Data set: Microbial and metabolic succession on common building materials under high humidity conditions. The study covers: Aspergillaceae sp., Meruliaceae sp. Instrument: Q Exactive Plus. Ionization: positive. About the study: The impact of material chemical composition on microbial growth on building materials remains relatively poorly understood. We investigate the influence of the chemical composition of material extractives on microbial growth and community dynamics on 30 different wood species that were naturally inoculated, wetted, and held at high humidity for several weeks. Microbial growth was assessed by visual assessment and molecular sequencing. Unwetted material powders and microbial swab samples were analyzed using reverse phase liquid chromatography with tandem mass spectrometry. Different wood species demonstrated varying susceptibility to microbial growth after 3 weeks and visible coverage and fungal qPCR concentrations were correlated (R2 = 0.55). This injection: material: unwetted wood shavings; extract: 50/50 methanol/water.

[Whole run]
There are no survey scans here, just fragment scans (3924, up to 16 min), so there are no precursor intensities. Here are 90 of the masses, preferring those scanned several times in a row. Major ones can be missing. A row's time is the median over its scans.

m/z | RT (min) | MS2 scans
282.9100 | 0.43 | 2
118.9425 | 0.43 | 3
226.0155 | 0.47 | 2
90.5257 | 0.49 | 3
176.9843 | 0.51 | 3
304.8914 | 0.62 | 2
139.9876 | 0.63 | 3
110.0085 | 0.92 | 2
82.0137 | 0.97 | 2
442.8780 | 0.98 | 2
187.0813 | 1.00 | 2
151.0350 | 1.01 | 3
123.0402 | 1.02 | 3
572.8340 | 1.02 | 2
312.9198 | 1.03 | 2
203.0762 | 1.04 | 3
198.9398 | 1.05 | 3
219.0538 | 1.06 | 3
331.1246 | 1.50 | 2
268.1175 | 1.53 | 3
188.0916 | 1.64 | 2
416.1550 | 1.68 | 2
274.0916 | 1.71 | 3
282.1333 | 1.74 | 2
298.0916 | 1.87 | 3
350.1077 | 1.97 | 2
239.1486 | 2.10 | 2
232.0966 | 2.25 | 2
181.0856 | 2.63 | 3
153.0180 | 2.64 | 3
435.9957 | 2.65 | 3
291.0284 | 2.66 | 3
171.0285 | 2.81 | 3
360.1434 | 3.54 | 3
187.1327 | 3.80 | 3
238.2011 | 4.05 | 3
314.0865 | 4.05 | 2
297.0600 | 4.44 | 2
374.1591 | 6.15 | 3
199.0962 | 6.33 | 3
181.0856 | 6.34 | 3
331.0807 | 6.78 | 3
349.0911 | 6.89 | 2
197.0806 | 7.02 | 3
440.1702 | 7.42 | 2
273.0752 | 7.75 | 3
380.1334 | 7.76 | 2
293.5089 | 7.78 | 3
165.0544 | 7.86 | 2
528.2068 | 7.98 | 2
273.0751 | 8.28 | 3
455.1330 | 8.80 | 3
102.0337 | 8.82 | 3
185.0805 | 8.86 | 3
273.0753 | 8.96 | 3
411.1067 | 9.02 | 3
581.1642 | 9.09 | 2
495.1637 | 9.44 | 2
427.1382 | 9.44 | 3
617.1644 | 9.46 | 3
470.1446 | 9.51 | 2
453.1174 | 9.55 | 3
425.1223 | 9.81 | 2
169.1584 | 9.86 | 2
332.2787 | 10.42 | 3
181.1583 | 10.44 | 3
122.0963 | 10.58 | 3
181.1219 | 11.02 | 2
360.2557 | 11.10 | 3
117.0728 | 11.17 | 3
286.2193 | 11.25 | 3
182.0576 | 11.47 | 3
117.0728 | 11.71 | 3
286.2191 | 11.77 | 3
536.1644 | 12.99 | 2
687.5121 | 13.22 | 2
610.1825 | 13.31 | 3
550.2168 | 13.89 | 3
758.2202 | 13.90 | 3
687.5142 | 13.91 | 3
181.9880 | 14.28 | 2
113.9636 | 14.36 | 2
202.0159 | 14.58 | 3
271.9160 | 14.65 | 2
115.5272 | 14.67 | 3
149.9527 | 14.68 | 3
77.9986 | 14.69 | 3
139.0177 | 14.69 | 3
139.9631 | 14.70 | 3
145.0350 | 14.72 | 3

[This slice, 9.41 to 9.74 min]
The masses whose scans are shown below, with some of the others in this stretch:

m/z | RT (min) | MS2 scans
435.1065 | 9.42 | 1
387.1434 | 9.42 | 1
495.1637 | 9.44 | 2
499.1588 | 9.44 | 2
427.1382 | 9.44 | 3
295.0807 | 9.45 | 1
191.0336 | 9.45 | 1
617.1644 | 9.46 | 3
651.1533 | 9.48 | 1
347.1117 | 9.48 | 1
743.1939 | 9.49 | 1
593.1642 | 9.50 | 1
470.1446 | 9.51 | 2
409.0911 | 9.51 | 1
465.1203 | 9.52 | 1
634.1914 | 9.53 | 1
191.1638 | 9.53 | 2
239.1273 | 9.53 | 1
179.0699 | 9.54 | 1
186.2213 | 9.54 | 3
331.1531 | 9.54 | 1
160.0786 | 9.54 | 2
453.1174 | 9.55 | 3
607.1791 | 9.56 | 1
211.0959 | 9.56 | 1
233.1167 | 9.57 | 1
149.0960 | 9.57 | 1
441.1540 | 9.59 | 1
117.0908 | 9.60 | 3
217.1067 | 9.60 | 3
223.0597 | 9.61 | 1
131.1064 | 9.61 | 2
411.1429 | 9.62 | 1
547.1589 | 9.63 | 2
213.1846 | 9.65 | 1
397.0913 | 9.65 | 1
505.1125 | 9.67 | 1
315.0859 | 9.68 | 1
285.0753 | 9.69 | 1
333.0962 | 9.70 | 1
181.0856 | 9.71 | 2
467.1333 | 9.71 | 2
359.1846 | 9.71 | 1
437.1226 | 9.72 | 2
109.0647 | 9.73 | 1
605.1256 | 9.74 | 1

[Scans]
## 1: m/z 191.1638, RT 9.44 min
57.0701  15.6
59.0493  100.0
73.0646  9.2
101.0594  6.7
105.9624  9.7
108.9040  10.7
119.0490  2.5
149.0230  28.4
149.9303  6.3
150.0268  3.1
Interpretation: Likely formula C10H22O3 ([M+H]+, ion C10H23O3+). Estimated probability 0.96. Class: Organooxygen compounds.
Ranked candidates for C10H22O3 [M+H]+:
0.17 1-(1-butoxypropan-2-yloxy)propan-2-ol, CCCCOCC(C)OCC(C)O
0.03 3-(3-butoxypropoxy)propan-1-ol, CCCCOCCCOCCCO (in silico)
0.80 not listed

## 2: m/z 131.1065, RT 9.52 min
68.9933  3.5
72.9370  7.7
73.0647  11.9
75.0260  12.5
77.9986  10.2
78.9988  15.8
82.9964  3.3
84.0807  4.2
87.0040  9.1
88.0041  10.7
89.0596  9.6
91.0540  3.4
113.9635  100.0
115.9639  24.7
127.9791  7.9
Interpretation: Composition C7H15O2+; not identified further. Another ion of the same compound would help confirm this. Some main peaks are unassigned, so the spectrum may be mixed.

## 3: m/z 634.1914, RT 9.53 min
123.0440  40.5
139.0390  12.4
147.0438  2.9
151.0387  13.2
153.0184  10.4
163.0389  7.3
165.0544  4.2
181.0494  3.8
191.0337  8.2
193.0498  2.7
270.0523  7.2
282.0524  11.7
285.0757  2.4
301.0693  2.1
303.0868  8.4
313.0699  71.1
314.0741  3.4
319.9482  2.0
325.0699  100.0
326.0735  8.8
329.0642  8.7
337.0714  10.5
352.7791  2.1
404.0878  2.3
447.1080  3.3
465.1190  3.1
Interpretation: Tentative composition C33H32NO12+. Estimated probability 0.51.

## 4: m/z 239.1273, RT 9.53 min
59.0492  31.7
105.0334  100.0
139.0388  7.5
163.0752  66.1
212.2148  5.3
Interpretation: Likely formula C13H18O4 ([M+H]+, ion C13H19O4+). Estimated probability 0.99. Class: Benzene and substituted derivatives.

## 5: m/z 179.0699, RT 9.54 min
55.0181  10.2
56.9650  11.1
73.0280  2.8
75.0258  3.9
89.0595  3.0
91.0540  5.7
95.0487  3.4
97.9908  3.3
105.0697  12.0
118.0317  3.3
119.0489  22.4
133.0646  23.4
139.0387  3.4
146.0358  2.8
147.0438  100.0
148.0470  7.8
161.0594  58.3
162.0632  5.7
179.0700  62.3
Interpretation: C10H10O3, seen as [M+H]+. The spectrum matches Coniferyl aldehyde, C(C=O)=Cc1ccc(O)c(OC)c1 (MSI level 2).

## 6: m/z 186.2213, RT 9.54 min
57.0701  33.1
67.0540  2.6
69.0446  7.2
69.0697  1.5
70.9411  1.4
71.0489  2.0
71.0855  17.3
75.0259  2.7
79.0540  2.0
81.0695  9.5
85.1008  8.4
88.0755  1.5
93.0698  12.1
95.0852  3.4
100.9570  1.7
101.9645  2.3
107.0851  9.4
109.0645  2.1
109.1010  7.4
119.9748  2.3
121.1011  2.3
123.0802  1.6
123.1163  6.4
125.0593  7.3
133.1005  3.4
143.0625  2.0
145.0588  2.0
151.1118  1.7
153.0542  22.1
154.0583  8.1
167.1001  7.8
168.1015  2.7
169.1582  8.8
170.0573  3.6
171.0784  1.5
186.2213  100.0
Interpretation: Composition C12H28N+; not identified further.

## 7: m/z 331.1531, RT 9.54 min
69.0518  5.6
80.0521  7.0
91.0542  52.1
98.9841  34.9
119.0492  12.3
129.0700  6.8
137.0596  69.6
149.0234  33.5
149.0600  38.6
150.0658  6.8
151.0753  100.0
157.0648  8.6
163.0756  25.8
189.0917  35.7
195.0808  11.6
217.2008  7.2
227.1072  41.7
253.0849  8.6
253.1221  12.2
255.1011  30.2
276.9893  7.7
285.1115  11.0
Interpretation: Likely formula C19H22O5 ([M+H]+, ion C19H23O5+). Estimated probability 0.93.

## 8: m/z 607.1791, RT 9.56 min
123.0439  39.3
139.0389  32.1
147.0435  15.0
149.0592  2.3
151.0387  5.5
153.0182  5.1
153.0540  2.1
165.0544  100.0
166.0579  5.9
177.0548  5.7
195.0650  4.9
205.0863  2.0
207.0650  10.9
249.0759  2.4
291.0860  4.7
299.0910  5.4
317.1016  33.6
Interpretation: Composition C32H31O12+; not identified further. Estimated probability 0.97.

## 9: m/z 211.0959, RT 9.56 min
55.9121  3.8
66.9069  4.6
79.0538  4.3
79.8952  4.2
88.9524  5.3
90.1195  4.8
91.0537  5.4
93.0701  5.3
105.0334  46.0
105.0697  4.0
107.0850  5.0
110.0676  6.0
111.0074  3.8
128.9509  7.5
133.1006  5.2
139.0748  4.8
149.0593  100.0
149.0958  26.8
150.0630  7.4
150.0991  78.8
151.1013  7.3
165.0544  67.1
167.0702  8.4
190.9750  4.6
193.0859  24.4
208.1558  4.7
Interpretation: Likely formula C11H14O4 ([M+H]+, ion C11H15O4+). Estimated probability 0.82.

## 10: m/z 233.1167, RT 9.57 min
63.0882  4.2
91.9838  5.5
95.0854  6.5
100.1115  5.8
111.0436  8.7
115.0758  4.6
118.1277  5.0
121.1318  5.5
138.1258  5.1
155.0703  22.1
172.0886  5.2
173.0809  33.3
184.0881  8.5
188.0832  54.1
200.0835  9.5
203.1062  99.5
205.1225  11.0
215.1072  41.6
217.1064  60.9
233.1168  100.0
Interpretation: Composition C14H17O3+; not identified further. Estimated probability 1.00.

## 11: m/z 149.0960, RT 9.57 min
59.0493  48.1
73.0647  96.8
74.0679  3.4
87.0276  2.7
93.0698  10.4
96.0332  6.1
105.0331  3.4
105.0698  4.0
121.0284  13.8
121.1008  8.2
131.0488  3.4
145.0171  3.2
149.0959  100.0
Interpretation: Composition C10H13O+; not identified further. Estimated probability 1.00.

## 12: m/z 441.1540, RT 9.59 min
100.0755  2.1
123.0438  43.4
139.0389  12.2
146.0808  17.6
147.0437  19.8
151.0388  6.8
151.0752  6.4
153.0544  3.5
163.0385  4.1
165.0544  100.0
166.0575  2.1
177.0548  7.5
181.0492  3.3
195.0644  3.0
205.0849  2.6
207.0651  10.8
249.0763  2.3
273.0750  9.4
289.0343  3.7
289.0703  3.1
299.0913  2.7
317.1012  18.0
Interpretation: Tentative composition C24H25O8+. Estimated probability 0.59.

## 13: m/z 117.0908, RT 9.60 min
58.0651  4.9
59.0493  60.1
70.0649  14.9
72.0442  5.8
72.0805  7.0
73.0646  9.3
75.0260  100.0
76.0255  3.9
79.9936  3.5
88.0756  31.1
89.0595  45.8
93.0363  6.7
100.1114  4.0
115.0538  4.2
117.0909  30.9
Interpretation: The ion at 59.0493 would be the monomer if this is a proton-bound dimer. Losses from the precursor: C2H4 to 89.0595. By mass alone: 89.0595 C4H9O2+, 88.0756 C4H10NO+, 73.0646 C4H9O+, 70.0649 C4H8N+, 59.0493 C3H7O+.

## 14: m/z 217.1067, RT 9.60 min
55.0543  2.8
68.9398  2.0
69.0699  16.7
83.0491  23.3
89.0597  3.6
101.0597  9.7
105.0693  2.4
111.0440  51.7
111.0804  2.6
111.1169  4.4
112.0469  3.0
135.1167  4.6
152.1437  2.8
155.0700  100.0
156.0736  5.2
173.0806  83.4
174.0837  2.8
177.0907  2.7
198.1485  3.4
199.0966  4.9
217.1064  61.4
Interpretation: [M+H]+ of C10H16O5; best candidate, uncertain: Lactone G (AA-DEG), O=C1CCCCC(=O)OCCOCCO1. Estimated probability 0.61.
Ranked candidates for C10H16O5 [M+H]+:
0.61 Lactone G (AA-DEG), O=C1CCCCC(=O)OCCOCCO1
0.39 not listed

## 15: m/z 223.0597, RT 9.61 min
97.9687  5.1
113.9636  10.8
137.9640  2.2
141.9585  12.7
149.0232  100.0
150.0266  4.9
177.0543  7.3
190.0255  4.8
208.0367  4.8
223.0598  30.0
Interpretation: Likely formula C11H10O5 ([M+H]+, ion C11H11O5+). Estimated probability 0.94.
Ranked candidates for C11H10O5 [M+H]+:
0.05 ethyl 2-(1,3-benzodioxol-5-yl)-2-oxoacetate, CCOC(=O)C(=O)c1ccc2c(c1)OCO2
0.04 2-(2-oxopropoxycarbonyl)benzoic acid, CC(=O)COC(=O)c1ccccc1C(=O)O
0.03 2-(oxiran-2-ylmethoxycarbonyl)benzoic acid, O=C(O)c1ccccc1C(=O)OCC1CO1
0.88 not listed

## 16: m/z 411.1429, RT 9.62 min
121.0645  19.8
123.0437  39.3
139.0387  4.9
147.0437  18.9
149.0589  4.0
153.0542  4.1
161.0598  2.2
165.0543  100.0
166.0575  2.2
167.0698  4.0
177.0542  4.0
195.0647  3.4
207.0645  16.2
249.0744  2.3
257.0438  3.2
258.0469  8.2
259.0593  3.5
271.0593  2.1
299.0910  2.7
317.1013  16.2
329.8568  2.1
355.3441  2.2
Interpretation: Candidate ion formulas, none certain: C23H23O7+, score 0.88; C15H27N2O9S+, score 0.10. By mass alone: 123.0437 C7H7O2+, 121.0645 C8H9O+.

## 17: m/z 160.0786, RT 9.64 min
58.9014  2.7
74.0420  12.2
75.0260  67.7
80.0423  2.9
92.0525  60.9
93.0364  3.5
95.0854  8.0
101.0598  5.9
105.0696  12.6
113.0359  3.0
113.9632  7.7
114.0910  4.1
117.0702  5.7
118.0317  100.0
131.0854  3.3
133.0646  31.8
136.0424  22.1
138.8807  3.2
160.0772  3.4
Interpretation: Tentative composition C7H14NOS+. Estimated probability 0.57.

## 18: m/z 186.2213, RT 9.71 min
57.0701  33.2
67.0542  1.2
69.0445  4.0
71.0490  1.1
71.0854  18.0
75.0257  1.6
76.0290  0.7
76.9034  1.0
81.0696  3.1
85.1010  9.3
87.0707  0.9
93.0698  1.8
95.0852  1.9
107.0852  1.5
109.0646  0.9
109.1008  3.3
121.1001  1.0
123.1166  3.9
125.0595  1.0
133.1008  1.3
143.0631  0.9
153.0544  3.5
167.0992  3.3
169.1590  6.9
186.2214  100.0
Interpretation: Composition C12H28N+; not identified further. Estimated probability 1.00.

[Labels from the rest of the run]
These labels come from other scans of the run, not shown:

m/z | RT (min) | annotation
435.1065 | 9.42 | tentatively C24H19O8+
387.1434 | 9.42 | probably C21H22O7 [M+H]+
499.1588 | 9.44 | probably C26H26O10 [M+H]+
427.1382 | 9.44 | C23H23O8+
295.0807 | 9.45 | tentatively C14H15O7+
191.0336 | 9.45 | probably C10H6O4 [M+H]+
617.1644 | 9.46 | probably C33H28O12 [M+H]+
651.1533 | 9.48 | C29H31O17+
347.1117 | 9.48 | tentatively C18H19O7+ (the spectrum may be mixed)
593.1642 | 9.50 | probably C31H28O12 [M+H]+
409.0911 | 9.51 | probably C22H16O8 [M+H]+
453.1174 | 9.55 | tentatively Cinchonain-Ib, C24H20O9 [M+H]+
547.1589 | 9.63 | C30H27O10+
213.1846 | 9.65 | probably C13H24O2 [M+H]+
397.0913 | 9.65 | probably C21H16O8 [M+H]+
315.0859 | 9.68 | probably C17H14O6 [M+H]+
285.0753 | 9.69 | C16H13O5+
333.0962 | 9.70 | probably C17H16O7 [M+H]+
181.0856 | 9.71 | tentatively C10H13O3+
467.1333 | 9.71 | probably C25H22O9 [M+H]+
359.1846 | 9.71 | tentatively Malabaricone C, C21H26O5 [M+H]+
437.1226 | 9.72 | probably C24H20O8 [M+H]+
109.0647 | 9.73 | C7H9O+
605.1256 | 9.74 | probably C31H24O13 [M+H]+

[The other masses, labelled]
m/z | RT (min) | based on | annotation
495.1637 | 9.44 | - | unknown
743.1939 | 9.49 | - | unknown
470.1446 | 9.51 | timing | probably [M+NH4]+ of the molecule that gives 453.1174 (tentatively Cinchonain-Ib)
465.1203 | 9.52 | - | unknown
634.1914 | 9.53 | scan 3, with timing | probably [M+NH4]+ of the molecule that gives 617.1644 (C33H28O12)
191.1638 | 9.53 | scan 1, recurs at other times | probably C10H22O3 [M+H]+ (perhaps background, or a peak's tail)
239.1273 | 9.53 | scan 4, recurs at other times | probably C13H18O4 [M+H]+ (perhaps background, or a peak's tail)
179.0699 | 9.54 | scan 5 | putatively Coniferyl aldehyde, C10H10O3 [M+H]+
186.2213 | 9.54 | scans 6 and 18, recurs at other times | probably C12H28N+ (perhaps background, or a peak's tail)
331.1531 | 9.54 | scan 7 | probably C19H22O5 [M+H]+
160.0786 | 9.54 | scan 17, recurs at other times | tentatively C7H14NOS+ (perhaps background, or a peak's tail)
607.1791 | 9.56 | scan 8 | C32H31O12+
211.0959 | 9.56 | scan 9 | probably C11H14O4 [M+H]+
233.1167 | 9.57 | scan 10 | C14H17O3+
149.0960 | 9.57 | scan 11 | C10H13O+
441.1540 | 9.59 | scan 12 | tentatively C24H25O8+
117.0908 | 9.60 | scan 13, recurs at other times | unknown (perhaps background, or a peak's tail)
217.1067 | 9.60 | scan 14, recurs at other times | tentatively Lactone G (AA-DEG), C10H16O5 [M+H]+, usually a lab contaminant (perhaps background, or a peak's tail)
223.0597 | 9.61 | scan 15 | probably C11H10O5 [M+H]+
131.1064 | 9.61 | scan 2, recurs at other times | probably C7H15O2+ (the spectrum may be mixed) (perhaps background, or a peak's tail)
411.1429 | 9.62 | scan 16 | unknown
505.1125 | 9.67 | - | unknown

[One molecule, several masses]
- At 9.46 min, 2 masses probably come from one molecule, C33H28O12: 617.1644 [M+H]+ and 634.1914 [M+NH4]+.
- At 9.55 min, 2 masses probably come from one molecule, tentatively Cinchonain-Ib (C24H20O9): 453.1174 [M+H]+ and 470.1446 [M+NH4]+.